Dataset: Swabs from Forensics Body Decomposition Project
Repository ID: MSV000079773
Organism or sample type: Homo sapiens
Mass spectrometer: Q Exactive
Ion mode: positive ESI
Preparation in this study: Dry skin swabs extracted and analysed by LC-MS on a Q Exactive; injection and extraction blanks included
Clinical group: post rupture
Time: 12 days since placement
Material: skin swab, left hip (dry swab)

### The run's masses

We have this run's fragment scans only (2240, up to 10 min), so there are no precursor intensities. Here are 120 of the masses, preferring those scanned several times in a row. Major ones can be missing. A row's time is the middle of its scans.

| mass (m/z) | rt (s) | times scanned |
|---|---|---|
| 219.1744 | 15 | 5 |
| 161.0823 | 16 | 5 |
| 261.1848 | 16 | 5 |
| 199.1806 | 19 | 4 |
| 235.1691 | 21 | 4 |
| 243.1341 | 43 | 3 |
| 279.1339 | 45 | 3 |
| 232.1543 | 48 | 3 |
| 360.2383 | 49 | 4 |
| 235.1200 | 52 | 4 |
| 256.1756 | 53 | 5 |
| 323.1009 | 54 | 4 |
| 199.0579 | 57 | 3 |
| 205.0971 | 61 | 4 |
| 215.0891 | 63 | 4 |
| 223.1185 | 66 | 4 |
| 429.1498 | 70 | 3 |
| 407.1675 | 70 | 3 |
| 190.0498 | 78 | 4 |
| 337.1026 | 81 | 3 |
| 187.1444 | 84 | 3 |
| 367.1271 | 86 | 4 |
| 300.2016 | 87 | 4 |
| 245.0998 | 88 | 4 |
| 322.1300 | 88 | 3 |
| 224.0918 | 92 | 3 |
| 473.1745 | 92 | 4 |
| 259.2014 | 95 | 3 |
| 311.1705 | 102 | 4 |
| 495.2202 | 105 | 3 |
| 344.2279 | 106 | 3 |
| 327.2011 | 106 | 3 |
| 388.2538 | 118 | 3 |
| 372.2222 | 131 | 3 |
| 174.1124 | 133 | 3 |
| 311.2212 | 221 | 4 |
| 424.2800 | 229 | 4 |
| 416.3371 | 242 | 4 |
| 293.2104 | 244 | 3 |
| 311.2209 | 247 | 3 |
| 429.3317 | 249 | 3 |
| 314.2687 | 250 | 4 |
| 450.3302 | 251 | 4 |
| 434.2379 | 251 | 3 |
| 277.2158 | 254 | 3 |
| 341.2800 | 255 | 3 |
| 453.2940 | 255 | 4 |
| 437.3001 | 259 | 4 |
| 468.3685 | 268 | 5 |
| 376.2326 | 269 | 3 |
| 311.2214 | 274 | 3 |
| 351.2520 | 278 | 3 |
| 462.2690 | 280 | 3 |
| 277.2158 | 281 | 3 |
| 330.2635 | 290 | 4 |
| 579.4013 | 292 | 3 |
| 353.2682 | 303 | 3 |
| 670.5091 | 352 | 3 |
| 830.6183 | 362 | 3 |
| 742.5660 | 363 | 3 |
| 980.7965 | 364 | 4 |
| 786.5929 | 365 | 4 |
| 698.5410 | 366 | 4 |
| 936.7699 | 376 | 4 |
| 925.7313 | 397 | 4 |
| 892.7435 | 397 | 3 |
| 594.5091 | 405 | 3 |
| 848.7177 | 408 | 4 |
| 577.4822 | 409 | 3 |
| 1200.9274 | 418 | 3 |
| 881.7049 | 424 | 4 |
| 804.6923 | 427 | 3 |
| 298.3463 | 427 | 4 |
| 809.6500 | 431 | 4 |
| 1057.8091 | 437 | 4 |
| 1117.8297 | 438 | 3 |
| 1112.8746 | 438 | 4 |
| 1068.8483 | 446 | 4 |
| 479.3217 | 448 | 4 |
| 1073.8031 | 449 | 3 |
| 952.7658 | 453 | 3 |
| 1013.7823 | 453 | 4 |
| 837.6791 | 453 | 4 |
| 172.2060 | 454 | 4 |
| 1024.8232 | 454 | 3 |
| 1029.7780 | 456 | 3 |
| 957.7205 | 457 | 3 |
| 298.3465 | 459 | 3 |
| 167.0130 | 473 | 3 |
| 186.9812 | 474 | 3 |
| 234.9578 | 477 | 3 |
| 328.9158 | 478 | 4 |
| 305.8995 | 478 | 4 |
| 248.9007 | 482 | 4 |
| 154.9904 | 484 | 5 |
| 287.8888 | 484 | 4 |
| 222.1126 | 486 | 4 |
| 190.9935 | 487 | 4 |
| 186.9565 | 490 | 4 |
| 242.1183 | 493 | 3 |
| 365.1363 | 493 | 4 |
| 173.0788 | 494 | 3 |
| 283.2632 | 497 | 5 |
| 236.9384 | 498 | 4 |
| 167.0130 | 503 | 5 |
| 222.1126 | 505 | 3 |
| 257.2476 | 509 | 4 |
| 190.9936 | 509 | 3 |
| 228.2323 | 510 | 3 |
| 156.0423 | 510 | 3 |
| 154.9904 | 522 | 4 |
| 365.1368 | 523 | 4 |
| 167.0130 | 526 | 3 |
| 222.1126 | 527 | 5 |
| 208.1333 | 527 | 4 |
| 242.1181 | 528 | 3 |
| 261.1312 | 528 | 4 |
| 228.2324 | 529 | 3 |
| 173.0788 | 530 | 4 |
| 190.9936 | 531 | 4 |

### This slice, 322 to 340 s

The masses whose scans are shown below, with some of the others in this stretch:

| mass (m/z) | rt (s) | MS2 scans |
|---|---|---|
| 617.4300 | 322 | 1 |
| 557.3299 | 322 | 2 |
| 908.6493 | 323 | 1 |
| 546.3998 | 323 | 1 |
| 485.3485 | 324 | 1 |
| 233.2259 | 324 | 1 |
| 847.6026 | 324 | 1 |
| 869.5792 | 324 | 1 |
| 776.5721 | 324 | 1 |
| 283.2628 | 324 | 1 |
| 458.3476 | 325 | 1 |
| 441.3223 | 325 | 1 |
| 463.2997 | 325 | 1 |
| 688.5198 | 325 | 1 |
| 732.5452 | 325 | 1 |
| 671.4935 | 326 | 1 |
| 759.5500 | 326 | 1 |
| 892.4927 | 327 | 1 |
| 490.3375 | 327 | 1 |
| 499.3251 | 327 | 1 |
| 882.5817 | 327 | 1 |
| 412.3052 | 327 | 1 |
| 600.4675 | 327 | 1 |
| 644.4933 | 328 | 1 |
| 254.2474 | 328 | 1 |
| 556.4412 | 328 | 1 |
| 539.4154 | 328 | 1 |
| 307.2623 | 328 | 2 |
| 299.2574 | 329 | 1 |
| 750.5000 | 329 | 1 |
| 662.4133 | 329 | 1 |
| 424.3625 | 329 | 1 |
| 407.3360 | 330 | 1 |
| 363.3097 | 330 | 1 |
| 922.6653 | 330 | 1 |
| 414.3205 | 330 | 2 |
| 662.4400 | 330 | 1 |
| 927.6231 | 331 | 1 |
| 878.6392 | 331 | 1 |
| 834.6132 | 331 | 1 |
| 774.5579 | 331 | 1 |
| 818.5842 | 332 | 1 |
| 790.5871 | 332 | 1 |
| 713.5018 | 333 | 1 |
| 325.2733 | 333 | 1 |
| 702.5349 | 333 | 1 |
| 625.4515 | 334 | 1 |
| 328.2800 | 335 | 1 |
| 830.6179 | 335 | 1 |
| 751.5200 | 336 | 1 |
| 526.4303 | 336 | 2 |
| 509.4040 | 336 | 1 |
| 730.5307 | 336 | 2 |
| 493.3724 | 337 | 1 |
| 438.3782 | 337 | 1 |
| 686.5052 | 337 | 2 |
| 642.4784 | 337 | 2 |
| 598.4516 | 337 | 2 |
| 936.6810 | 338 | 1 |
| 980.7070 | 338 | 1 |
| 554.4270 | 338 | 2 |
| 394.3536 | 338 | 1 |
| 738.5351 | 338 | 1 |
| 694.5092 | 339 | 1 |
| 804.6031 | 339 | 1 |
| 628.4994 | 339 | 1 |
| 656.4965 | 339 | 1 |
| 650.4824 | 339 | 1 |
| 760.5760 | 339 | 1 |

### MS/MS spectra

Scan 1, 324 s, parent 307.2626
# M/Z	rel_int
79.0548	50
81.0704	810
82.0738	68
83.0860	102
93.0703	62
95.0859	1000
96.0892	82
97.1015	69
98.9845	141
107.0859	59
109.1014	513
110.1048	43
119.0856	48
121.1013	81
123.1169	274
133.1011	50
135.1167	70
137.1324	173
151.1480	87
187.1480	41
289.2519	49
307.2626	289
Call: Ion C20H35O2+, likely [M+H]+ of C20H34O2; structure open.
Peaks: 79.0548: C6H7+; 81.0704: C6H9+; 83.0860: C6H11+; 93.0703: C7H9+; 95.0859: C7H11+; 97.1015: C7H13+; 107.0859: C8H11+; 109.1014: C8H13+; 119.0856: C9H11+; 121.1013: C9H13+; 123.1169: C9H15+; 135.1167: C10H15+; 137.1324: C10H17+; 151.1480: C11H19+; 289.2519: C20H33O+ (H2O lost); 307.2626: precursor

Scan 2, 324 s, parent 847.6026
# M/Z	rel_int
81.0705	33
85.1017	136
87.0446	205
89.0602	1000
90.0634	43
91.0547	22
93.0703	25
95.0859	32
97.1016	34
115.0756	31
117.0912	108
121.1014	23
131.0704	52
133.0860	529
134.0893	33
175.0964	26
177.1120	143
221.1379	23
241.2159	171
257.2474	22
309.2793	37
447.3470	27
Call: Ion formula probably C42H87O16+. Class: Organooxygen compounds.
Peaks: 85.1017: C6H13+; 87.0446: C4H7O2+; 89.0602: C4H9O2+; 117.0912: C6H13O2+; 131.0704: C6H11O3+; 177.1120: C8H17O4+; 241.2159: C15H29O2+

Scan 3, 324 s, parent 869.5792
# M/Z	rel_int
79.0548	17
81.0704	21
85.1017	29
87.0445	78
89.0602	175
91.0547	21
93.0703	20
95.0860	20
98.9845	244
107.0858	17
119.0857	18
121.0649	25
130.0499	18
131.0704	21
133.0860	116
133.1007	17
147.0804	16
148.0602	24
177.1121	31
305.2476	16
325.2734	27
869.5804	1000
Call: Ion C42H86NaO16+, likely [M+Na]+ of C42H86O16; structure open. This ion alone may not settle the call.
Peaks: 79.0548: C6H7+; 81.0704: C6H9+; 85.1017: C6H13+; 87.0445: C4H7O2+; 89.0602: C4H9O2+; 91.0547: C7H7+; 93.0703: C7H9+; 95.0860: C7H11+; 107.0858: C8H11+; 119.0857: C9H11+; 121.0649: C8H9O+; 131.0704: C6H11O3+; 147.0804: C10H11O+; 177.1121: C8H17O4+; 869.5804: precursor

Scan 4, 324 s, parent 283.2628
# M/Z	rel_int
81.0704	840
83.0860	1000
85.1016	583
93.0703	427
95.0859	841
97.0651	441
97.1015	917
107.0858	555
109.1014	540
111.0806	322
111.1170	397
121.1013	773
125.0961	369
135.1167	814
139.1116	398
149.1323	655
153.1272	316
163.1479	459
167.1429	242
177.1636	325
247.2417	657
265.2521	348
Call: Ion C18H35O2+, likely [M+H]+ of C18H34O2; structure open. Class: Fatty Acyls.
Peaks: 81.0704: C6H9+; 83.0860: C6H11+; 85.1016: C6H13+; 93.0703: C7H9+; 95.0859: C7H11+; 97.0651: C6H9O+; 97.1015: C7H13+; 107.0858: C8H11+; 109.1014: C8H13+; 111.0806: C7H11O+; 111.1170: C8H15+; 121.1013: C9H13+; 125.0961: C8H13O+; 135.1167: C10H15+; 139.1116: C9H15O+; 149.1323: C11H17+; 153.1272: C10H17O+; 167.1429: C11H19O+; 247.2417: C18H31+ (2 H2O lost); 265.2521: C18H33O+ (H2O lost)

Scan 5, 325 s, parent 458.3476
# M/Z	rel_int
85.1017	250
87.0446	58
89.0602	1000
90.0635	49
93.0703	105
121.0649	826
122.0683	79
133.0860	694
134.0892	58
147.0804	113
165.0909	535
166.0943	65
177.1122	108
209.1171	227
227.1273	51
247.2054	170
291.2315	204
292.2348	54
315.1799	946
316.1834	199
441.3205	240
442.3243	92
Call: Ion C25H48NO6+, likely [M+NH4]+ of C25H44O6; structure open.
Peaks: 85.1017: C6H13+; 87.0446: C4H7O2+; 93.0703: C7H9+; 121.0649: C8H9O+; 147.0804: C10H11O+; 165.0909: C10H13O2+; 209.1171: C12H17O3+; 227.1273: C12H19O4+; 247.2054: C17H27O+; 315.1799: C16H27O6+; 441.3205: C25H45O6+ (NH3 lost)
Chance of each structure for C25H44O6 [M+NH4]+: CCCCCCC(C)(C)c1ccc(OCCOCCOCCOCCOCCO)cc1 28%; CCCCCCCCCc1ccc(OCCOCCOCCOCCOCCO)cc1 14%; something else 58%

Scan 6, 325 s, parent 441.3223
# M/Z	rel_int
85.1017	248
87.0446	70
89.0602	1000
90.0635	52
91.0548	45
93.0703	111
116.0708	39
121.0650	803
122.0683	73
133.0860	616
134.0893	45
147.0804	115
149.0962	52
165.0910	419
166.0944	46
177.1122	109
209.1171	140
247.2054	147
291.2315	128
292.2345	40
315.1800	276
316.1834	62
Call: Elutes with scan 5, and the two masses fit one molecule, C25H44O6, as [M+NH4]+ there and [M+H]+ here. That would make the ion C25H45O6+.
Peaks: 85.1017: C6H13+; 87.0446: C4H7O2+; 91.0548: C7H7+; 93.0703: C7H9+; 121.0650: C8H9O+; 147.0804: C10H11O+; 149.0962: C10H13O+; 165.0910: C10H13O2+; 209.1171: C12H17O3+; 247.2054: C17H27O+; 291.2315: C19H31O2+; 315.1800: C16H27O6+
Chance of each structure for C25H44O6 [M+H]+: CCCCCCC(C)(C)c1ccc(OCCOCCOCCOCCOCCO)cc1 23%; CCCCCCCCCc1ccc(OCCOCCOCCOCCOCCO)cc1 22%; something else 55%

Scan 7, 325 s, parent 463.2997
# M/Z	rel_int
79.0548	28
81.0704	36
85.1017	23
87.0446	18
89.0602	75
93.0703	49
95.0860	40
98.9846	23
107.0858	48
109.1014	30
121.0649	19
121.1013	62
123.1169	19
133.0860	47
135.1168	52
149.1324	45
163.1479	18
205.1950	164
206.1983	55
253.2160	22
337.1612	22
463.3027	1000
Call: Appears at about the same time as scan 5, and the two masses fit one molecule, C25H44O6, as [M+NH4]+ there and [M+Na]+ here. That would make the ion C25H44NaO6+.
Peaks: 79.0548: C6H7+; 81.0704: C6H9+; 85.1017: C6H13+; 87.0446: C4H7O2+; 93.0703: C7H9+; 95.0860: C7H11+; 107.0858: C8H11+; 109.1014: C8H13+; 121.0649: C8H9O+; 121.1013: C9H13+; 123.1169: C9H15+; 135.1168: C10H15+; 149.1324: C11H17+; 163.1479: C12H19+; 205.1950: C15H25+; 253.2160: C16H29O2+; 337.1612: C16H26NaO6+; 463.3027: precursor

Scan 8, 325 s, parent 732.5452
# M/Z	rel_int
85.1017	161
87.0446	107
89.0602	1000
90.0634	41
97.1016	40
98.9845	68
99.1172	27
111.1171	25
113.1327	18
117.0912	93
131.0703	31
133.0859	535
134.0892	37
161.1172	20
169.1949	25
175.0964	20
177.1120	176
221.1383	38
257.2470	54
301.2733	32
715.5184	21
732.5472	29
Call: Tentatively CCCCCCCCCCCCOCCOCCOCCOCCOCCOCCOCCOCCOCCOCCOCCOCCO or a related isomer (C36H74O13, [M+NH4]+). Class: Organooxygen compounds.
Peaks: 85.1017: C6H13+; 87.0446: C4H7O2+; 89.0602: C4H9O2+; 117.0912: C6H13O2+; 177.1120: C8H17O4+; 257.2470: C16H33O2+; 732.5472: precursor

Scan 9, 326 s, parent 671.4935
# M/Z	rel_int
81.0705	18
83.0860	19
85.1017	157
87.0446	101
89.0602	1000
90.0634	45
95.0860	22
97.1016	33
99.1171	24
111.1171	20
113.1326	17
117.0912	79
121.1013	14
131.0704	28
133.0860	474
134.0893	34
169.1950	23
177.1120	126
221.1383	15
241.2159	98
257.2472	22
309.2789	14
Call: Ion formula probably C34H71O12+. Class: Organooxygen compounds.
Peaks: 85.1017: C6H13+; 87.0446: C4H7O2+; 89.0602: C4H9O2+; 117.0912: C6H13O2+; 177.1120: C8H17O4+; 241.2159: C15H29O2+

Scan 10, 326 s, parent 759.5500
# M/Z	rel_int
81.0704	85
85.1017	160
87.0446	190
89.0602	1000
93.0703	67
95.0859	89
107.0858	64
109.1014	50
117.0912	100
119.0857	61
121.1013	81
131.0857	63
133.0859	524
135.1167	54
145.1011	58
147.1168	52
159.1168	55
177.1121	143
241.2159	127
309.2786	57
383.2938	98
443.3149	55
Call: Ion C38H79O14+, likely [M+H]+ of C38H78O14; structure open. A better scan would help confirm this.
Peaks: 81.0704: C6H9+; 85.1017: C6H13+; 87.0446: C4H7O2+; 89.0602: C4H9O2+; 93.0703: C7H9+; 95.0859: C7H11+; 107.0858: C8H11+; 109.1014: C8H13+; 117.0912: C6H13O2+; 119.0857: C9H11+; 121.1013: C9H13+; 131.0857: C10H11+; 135.1167: C10H15+; 145.1011: C11H13+; 147.1168: C11H15+; 159.1168: C12H15+; 177.1121: C8H17O4+; 241.2159: C15H29O2+; 309.2786: C20H37O2+; 383.2938: C26H39O2+
Chance of each structure for C38H78O14 [M+H]+: CCCCCCCCCCCCOCCOCCOCCOCCOCCOCCOCCOCCOCCOCCOCCOCCOCCO 31%; something else 69%

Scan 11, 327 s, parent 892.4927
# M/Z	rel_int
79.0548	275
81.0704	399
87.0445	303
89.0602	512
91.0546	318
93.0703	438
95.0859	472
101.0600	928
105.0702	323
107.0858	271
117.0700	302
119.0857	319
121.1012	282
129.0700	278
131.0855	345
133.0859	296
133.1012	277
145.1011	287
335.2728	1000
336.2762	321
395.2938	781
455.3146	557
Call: Fragments with one fitting formula: 145.1011 C11H13+, 131.0855 C10H11+, 129.0700 C10H9+, 121.1012 C9H13+, 119.0857 C9H11+, 117.0700 C9H9+, 107.0858 C8H11+, 105.0702 C8H9+, 95.0859 C7H11+, 93.0703 C7H9+, 91.0546 C7H7+, 89.0602 C4H9O2+, 87.0445 C4H7O2+, 81.0704 C6H9+, 79.0548 C6H7+. Possible markers: 91.0546 (benzyl or tropylium), 89.0602 (polyethylene glycol unit).

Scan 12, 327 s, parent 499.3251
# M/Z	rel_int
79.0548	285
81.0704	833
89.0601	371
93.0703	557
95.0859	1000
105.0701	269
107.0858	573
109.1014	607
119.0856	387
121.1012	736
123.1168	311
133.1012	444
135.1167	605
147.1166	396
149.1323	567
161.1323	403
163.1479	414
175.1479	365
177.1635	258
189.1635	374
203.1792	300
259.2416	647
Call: Ion formula probably C27H47O8+.
Peaks: 79.0548: C6H7+; 81.0704: C6H9+; 93.0703: C7H9+; 95.0859: C7H11+; 105.0701: C8H9+; 107.0858: C8H11+; 109.1014: C8H13+; 119.0856: C9H11+; 121.1012: C9H13+; 123.1168: C9H15+; 135.1167: C10H15+; 147.1166: C11H15+; 149.1323: C11H17+; 161.1323: C12H17+; 163.1479: C12H19+; 175.1479: C13H19+; 177.1635: C13H21+; 189.1635: C14H21+; 203.1792: C15H23+; 259.2416: C19H31+

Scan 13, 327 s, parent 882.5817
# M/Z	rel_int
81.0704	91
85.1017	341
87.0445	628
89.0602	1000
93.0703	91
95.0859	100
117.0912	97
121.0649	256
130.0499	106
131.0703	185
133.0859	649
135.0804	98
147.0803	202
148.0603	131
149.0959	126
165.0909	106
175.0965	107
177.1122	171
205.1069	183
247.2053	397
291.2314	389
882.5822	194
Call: Fragments with one fitting formula: 130.0499 C5H8NO3+, 95.0859 C7H11+, 93.0703 C7H9+, 89.0602 C4H9O2+, 87.0445 C4H7O2+, 85.1017 C6H13+, 81.0704 C6H9+. Possible markers: 89.0602 (polyethylene glycol unit).

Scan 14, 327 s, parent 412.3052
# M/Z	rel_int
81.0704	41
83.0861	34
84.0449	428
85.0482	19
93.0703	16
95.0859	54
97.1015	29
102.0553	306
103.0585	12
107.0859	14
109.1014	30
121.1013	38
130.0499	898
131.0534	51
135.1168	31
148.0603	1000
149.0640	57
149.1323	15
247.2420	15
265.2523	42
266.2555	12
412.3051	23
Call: Tentatively the lipid FA 18:1 amide of glutamic acid (C23H41NO5, [M+H]+).
Peaks: 81.0704: C6H9+; 84.0449: C4H6NO+; 95.0859: C7H11+; 102.0553: C4H8NO2+; 130.0499: C5H8NO3+; 148.0603: C5H10NO4+; 265.2523: C18H33O+; 412.3051: precursor

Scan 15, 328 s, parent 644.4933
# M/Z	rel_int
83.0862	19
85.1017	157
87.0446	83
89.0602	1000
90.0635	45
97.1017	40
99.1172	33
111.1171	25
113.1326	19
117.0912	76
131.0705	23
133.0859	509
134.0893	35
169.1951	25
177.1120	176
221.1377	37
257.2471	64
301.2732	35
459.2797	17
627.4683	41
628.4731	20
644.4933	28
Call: Tentatively CCCCCCCCCCCCOCCOCCOCCOCCOCCOCCOCCOCCOCCOCCO or a related isomer (C32H66O11, [M+NH4]+). Class: Organooxygen compounds.
Peaks: 85.1017: C6H13+; 87.0446: C4H7O2+; 89.0602: C4H9O2+; 97.1017: C7H13+; 117.0912: C6H13O2+; 177.1120: C8H17O4+; 257.2471: C16H33O2+; 627.4683: C32H67O11+ (NH3 lost); 644.4933: precursor

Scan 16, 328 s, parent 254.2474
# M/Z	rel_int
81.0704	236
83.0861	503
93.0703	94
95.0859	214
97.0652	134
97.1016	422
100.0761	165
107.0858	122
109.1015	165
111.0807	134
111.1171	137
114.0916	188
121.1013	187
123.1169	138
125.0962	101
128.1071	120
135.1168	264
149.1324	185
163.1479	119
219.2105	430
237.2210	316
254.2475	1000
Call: Ion C16H32NO+, likely [M+H]+ of C16H31NO; structure open. Class: Fatty Acyls.
Peaks: 81.0704: C6H9+; 83.0861: C6H11+; 93.0703: C7H9+; 95.0859: C7H11+; 97.0652: C6H9O+; 97.1016: C7H13+; 100.0761: C5H10NO+; 107.0858: C8H11+; 109.1015: C8H13+; 111.0807: C7H11O+; 111.1171: C8H15+; 114.0916: C6H12NO+; 121.1013: C9H13+; 123.1169: C9H15+; 125.0962: C8H13O+; 128.1071: C7H14NO+; 135.1168: C10H15+; 219.2105: C16H27+ (H2O + NH3 lost); 237.2210: C16H29O+ (NH3 lost); 254.2475: precursor

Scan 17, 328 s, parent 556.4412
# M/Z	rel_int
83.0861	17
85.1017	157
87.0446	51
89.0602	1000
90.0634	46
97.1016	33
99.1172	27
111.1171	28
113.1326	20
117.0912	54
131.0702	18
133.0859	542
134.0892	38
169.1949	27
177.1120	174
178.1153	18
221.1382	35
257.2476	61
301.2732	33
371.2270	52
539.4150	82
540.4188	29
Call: Tentatively Octaethylene glycol monododecyl ether, CCCCCCCCCCCCOCCOCCOCCOCCOCCOCCOCCOCCO or a related isomer (C28H58O9, [M+NH4]+). Class: Organooxygen compounds.
Peaks: 85.1017: C6H13+; 87.0446: C4H7O2+; 89.0602: C4H9O2+; 117.0912: C6H13O2+; 177.1120: C8H17O4+; 257.2476: C16H33O2+; 371.2270: C16H35O9+; 539.4150: C28H59O9+ (NH3 lost)

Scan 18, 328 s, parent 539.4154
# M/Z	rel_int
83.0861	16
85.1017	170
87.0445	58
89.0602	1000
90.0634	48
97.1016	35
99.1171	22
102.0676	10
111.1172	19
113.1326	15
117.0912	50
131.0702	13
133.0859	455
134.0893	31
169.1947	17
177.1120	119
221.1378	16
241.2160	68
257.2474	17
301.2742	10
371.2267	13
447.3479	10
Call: Appears at about the same time as scan 17, and the two masses fit one molecule, C28H58O9, as [M+NH4]+ there and [M+H]+ here. Likely Octaethylene glycol monododecyl ether, CCCCCCCCCCCCOCCOCCOCCOCCOCCOCCOCCOCCO or a close isomer (C28H58O9, [M+H]+). Class: Organooxygen compounds.
Peaks: 85.1017: C6H13+; 87.0445: C4H7O2+; 89.0602: C4H9O2+; 117.0912: C6H13O2+; 177.1120: C8H17O4+; 241.2160: C15H29O2+

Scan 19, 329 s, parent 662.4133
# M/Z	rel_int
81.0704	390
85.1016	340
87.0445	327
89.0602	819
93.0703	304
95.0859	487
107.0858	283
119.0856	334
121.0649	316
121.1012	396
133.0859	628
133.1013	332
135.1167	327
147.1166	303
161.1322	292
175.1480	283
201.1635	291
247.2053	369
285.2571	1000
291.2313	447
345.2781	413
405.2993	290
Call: Fragments with one fitting formula: 161.1322 C12H17+, 147.1166 C11H15+, 135.1167 C10H15+, 121.1012 C9H13+, 119.0856 C9H11+, 107.0858 C8H11+, 95.0859 C7H11+, 93.0703 C7H9+, 89.0602 C4H9O2+, 87.0445 C4H7O2+, 85.1016 C6H13+, 81.0704 C6H9+. Possible markers: 89.0602 (polyethylene glycol unit). Candidate ion formulas, none certain: C33H60NO12+, score 0.10.

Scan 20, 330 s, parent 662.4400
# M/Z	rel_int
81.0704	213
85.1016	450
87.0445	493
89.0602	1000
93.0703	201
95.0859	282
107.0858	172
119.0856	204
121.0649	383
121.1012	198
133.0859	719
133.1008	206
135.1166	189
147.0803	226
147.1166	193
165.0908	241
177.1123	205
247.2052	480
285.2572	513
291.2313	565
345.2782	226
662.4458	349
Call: Fragments with one fitting formula: 147.1166 C11H15+, 135.1166 C10H15+, 121.1012 C9H13+, 119.0856 C9H11+, 107.0858 C8H11+, 95.0859 C7H11+, 93.0703 C7H9+, 89.0602 C4H9O2+, 87.0445 C4H7O2+, 85.1016 C6H13+, 81.0704 C6H9+. Possible markers: 89.0602 (polyethylene glycol unit).

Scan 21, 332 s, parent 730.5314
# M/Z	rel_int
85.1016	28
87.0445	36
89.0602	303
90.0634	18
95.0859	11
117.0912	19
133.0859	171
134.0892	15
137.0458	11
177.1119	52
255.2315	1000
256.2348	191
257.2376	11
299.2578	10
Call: Likely CCCCCCCCCCCCCC(=O)OCCOCCOCCOCCOCCOCCOCCOCCOCCOCCOCCO or a close isomer (C36H72O13, [M+NH4]+). Class: Fatty Acyls.
Peaks: 89.0602: C4H9O2+; 177.1119: C8H17O4+; 255.2315: C16H31O2+

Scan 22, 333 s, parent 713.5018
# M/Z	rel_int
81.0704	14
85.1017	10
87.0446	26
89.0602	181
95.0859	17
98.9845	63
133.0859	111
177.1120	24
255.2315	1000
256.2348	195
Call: Elutes with scan 21, and the two masses fit one molecule, C36H72O13, as [M+NH4]+ there and [M+H]+ here. Likely CCCCCCCCCCCCCC(=O)OCCOCCOCCOCCOCCOCCOCCOCCOCCOCCOCCO or a close isomer (C36H72O13, [M+H]+).
Peaks: 89.0602: C4H9O2+; 255.2315: C16H31O2+

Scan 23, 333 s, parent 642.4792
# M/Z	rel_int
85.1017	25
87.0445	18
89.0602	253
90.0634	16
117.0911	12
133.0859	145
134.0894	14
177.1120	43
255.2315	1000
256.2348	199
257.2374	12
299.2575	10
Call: Tentatively CCCCCCCCCCCCCC(=O)OCCOCCOCCOCCOCCOCCOCCOCCOCCO or a related isomer (C32H64O11, [M+NH4]+). Class: Fatty Acyls.
Peaks: 89.0602: C4H9O2+; 177.1120: C8H17O4+; 255.2315: C16H31O2+

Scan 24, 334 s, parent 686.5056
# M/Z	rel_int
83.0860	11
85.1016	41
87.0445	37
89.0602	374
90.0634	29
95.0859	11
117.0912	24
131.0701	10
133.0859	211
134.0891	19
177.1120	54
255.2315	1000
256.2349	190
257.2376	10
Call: Tentatively CCCCCCCCCCCCCC(=O)OCCOCCOCCOCCOCCOCCOCCOCCOCCOCCO or a related isomer (C34H68O12, [M+NH4]+). Class: Fatty Acyls.
Peaks: 85.1016: C6H13+; 89.0602: C4H9O2+; 177.1120: C8H17O4+; 255.2315: C16H31O2+

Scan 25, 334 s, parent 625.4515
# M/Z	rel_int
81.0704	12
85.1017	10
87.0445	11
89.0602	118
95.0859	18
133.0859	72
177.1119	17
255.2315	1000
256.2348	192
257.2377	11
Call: Comes out with scan 23, and the two masses fit one molecule, C32H64O11, as [M+NH4]+ there and [M+H]+ here. Likely CCCCCCCCCCCCCC(=O)OCCOCCOCCOCCOCCOCCOCCOCCOCCO or a close isomer (C32H64O11, [M+H]+).
Peaks: 89.0602: C4H9O2+; 255.2315: C16H31O2+

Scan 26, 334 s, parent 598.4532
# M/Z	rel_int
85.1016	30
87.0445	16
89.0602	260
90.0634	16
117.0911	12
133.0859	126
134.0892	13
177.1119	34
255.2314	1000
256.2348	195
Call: Tentatively CCCCCCCCCCCCCC(=O)OCCOCCOCCOCCOCCOCCOCCOCCO or a related isomer (C30H60O10, [M+NH4]+). Class: Fatty Acyls.
Peaks: 89.0602: C4H9O2+; 255.2314: C16H31O2+

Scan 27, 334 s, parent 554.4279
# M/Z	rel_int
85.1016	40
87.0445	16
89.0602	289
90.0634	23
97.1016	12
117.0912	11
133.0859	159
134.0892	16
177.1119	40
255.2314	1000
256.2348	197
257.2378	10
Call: Likely CCCCCCCCCCCCCC(=O)OCCOCCOCCOCCOCCOCCOCCO or a close isomer (C28H56O9, [M+NH4]+). Class: Fatty Acyls.
Peaks: 85.1016: C6H13+; 89.0602: C4H9O2+; 177.1119: C8H17O4+; 255.2314: C16H31O2+

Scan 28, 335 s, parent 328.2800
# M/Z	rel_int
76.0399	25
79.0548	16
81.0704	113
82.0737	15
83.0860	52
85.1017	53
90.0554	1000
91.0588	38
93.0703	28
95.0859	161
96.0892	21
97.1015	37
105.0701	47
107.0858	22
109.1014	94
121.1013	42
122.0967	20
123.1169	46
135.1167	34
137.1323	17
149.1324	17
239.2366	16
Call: Fragments with one fitting formula: 109.1014 C8H13+, 95.0859 C7H11+, 90.0554 C3H8NO2+, 85.1017 C6H13+, 83.0860 C6H11+, 81.0704 C6H9+.

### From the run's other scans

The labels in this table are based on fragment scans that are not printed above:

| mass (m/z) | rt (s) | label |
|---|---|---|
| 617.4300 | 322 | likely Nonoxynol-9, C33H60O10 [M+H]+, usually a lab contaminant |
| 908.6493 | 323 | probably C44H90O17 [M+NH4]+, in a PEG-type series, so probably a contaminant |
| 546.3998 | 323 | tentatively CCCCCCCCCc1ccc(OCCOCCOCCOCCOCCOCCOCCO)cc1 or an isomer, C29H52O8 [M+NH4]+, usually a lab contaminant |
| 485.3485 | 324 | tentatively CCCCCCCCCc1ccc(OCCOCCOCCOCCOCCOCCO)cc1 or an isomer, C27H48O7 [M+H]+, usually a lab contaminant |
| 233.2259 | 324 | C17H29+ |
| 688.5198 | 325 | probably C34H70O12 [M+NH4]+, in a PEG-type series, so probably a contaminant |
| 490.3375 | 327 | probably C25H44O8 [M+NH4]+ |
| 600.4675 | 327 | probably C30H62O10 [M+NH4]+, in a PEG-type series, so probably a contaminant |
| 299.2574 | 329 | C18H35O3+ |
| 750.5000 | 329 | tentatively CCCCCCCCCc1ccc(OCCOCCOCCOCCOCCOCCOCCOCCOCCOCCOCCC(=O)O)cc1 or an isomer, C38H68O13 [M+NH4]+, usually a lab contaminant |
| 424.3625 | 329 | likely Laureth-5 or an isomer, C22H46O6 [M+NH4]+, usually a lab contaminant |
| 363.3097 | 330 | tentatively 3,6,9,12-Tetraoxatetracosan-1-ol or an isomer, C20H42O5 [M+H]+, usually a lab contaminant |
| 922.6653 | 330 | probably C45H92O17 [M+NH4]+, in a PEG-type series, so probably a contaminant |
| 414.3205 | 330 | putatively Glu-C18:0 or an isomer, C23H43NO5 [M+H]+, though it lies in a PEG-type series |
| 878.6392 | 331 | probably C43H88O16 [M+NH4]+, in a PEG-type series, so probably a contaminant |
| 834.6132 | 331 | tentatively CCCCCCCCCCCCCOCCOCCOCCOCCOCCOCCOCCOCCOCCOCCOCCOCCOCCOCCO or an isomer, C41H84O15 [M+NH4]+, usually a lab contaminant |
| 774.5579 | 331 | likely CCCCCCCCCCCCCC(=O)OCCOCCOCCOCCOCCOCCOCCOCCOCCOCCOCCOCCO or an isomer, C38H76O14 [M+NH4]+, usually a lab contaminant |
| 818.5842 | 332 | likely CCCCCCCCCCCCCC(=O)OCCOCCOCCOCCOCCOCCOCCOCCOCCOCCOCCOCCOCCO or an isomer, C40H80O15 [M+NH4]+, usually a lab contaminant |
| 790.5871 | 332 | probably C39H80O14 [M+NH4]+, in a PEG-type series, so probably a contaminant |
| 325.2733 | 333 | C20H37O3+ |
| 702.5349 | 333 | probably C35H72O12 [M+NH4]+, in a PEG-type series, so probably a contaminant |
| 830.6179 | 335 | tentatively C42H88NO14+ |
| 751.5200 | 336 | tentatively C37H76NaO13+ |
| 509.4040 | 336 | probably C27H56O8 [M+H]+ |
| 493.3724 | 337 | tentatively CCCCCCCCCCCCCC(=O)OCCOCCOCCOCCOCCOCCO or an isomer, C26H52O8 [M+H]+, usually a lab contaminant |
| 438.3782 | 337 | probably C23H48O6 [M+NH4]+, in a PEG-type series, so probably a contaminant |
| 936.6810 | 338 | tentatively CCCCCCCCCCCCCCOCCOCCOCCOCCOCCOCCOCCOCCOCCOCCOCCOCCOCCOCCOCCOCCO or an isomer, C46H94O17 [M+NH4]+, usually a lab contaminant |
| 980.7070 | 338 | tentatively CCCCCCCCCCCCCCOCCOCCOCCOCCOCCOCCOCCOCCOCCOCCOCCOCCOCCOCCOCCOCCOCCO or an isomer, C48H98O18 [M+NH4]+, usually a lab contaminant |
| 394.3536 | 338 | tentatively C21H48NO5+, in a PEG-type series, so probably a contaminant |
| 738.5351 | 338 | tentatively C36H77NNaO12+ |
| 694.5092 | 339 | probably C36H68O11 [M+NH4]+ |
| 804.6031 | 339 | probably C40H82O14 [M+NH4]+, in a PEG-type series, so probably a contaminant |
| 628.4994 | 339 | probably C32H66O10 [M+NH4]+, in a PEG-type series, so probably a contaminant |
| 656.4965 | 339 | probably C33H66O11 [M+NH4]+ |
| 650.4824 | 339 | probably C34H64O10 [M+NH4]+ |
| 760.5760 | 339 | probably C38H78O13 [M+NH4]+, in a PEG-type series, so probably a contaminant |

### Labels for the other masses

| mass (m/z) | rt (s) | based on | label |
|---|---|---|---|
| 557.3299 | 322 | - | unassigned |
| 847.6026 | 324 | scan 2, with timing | probably [M+H]+ of the molecule that gives 869.5792 (C42H86O16) |
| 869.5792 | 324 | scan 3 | probably C42H86O16 [M+Na]+ |
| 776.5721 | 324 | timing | probably [M+NH4]+ of the molecule that gives 759.5500 (C38H78O14) |
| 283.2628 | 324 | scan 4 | probably C18H34O2 [M+H]+ |
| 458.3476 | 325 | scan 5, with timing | probably [M+NH4]+ of the molecule that gives 441.3223 (C25H44O6) |
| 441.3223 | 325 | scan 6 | probably C25H44O6 [M+H]+ |
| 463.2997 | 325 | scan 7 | probably C25H44O6 [M+Na]+ |
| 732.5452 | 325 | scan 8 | tentatively CCCCCCCCCCCCOCCOCCOCCOCCOCCOCCOCCOCCOCCOCCOCCOCCO or an isomer, C36H74O13 [M+NH4]+, usually a lab contaminant |
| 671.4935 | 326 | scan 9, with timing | probably [M+H]+ of the molecule that gives 688.5198 (C34H70O12), in a PEG-type series, so probably a contaminant |
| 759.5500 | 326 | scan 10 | probably C38H78O14 [M+H]+ |
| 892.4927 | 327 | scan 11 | unassigned |
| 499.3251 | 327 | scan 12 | tentatively C27H47O8+ |
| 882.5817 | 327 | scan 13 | unassigned |
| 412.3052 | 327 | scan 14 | tentatively FA 18:1 amide of glutamic acid, C23H41NO5 [M+H]+ |
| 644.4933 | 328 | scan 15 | tentatively CCCCCCCCCCCCOCCOCCOCCOCCOCCOCCOCCOCCOCCOCCO or an isomer, C32H66O11 [M+NH4]+, usually a lab contaminant |
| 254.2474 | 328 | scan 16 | probably C16H31NO [M+H]+ |
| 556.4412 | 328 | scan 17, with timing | probably [M+NH4]+ of the molecule that gives 539.4154 (likely Octaethylene glycol monododecyl ether or an isomer), usually a lab contaminant |
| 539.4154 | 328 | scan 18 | likely Octaethylene glycol monododecyl ether or an isomer, C28H58O9 [M+H]+, usually a lab contaminant |
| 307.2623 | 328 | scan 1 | probably C20H34O2 [M+H]+ |
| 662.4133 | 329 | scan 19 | unassigned |
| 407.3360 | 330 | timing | probably [M+H]+ of the molecule that gives 424.3625 (likely Laureth-5 or an isomer), usually a lab contaminant |
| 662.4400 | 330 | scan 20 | unassigned |
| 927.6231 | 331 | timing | probably [M+Na]+ of the molecule that gives 922.6653 (C45H92O17), in a PEG-type series, so probably a contaminant |
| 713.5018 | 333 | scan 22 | likely CCCCCCCCCCCCCC(=O)OCCOCCOCCOCCOCCOCCOCCOCCOCCOCCOCCO or an isomer, C36H72O13 [M+H]+, usually a lab contaminant |
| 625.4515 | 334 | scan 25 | likely CCCCCCCCCCCCCC(=O)OCCOCCOCCOCCOCCOCCOCCOCCOCCO or an isomer, C32H64O11 [M+H]+, usually a lab contaminant |
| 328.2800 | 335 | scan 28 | unassigned |
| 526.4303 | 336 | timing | probably [M+NH4]+ of the molecule that gives 509.4040 (C27H56O8) |
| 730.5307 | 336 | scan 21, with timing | probably [M+NH4]+ of the molecule that gives 713.5018 (C36H72O13), usually a lab contaminant |
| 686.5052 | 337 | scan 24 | tentatively CCCCCCCCCCCCCC(=O)OCCOCCOCCOCCOCCOCCOCCOCCOCCOCCO or an isomer, C34H68O12 [M+NH4]+, usually a lab contaminant |
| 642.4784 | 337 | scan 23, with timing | probably [M+NH4]+ of the molecule that gives 625.4515 (C32H64O11), usually a lab contaminant |
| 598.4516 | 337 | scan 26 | tentatively CCCCCCCCCCCCCC(=O)OCCOCCOCCOCCOCCOCCOCCOCCO or an isomer, C30H60O10 [M+NH4]+, usually a lab contaminant |
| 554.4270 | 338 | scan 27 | likely CCCCCCCCCCCCCC(=O)OCCOCCOCCOCCOCCOCCOCCO or an isomer, C28H56O9 [M+NH4]+, usually a lab contaminant |

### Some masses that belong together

- At 324 s, 2 masses probably come from one molecule, C42H86O16: 869.5792 [M+Na]+ and 847.6026 [M+H]+.
- At 325 s, 2 masses probably come from one molecule, C25H44O6: 441.3223 [M+H]+ and 458.3476 [M+NH4]+.
- At 325 s, 2 masses probably come from one molecule, C34H70O12, in a PEG-type series, so probably a contaminant: 688.5198 [M+NH4]+ and 671.4935 [M+H]+.
- At 326 s, 2 masses probably come from one molecule, C38H78O14: 759.5500 [M+H]+ and 776.5721 [M+NH4]+.
- At 328 s, 2 masses probably come from one molecule, likely Octaethylene glycol monododecyl ether or an isomer (C28H58O9), usually a lab contaminant: 539.4154 [M+H]+ and 556.4412 [M+NH4]+.
- At 329 s, 2 masses probably come from one molecule, likely Laureth-5 or an isomer (C22H46O6), usually a lab contaminant: 424.3625 [M+NH4]+ and 407.3360 [M+H]+.
- At 330 s, 2 masses probably come from one molecule, C45H92O17, in a PEG-type series, so probably a contaminant: 922.6653 [M+NH4]+ and 927.6231 [M+Na]+.
- At 333 s, 2 masses probably come from one molecule, likely CCCCCCCCCCCCCC(=O)OCCOCCOCCOCCOCCOCCOCCOCCOCCOCCOCCO or an isomer (C36H72O13), usually a lab contaminant: 713.5018 [M+H]+ and 730.5307 [M+NH4]+.
- At 334 s, 2 masses probably come from one molecule, likely CCCCCCCCCCCCCC(=O)OCCOCCOCCOCCOCCOCCOCCOCCOCCO or an isomer (C32H64O11), usually a lab contaminant: 625.4515 [M+H]+ and 642.4784 [M+NH4]+.
- At 336 s, 2 masses probably come from one molecule, C27H56O8: 509.4040 [M+H]+ and 526.4303 [M+NH4]+.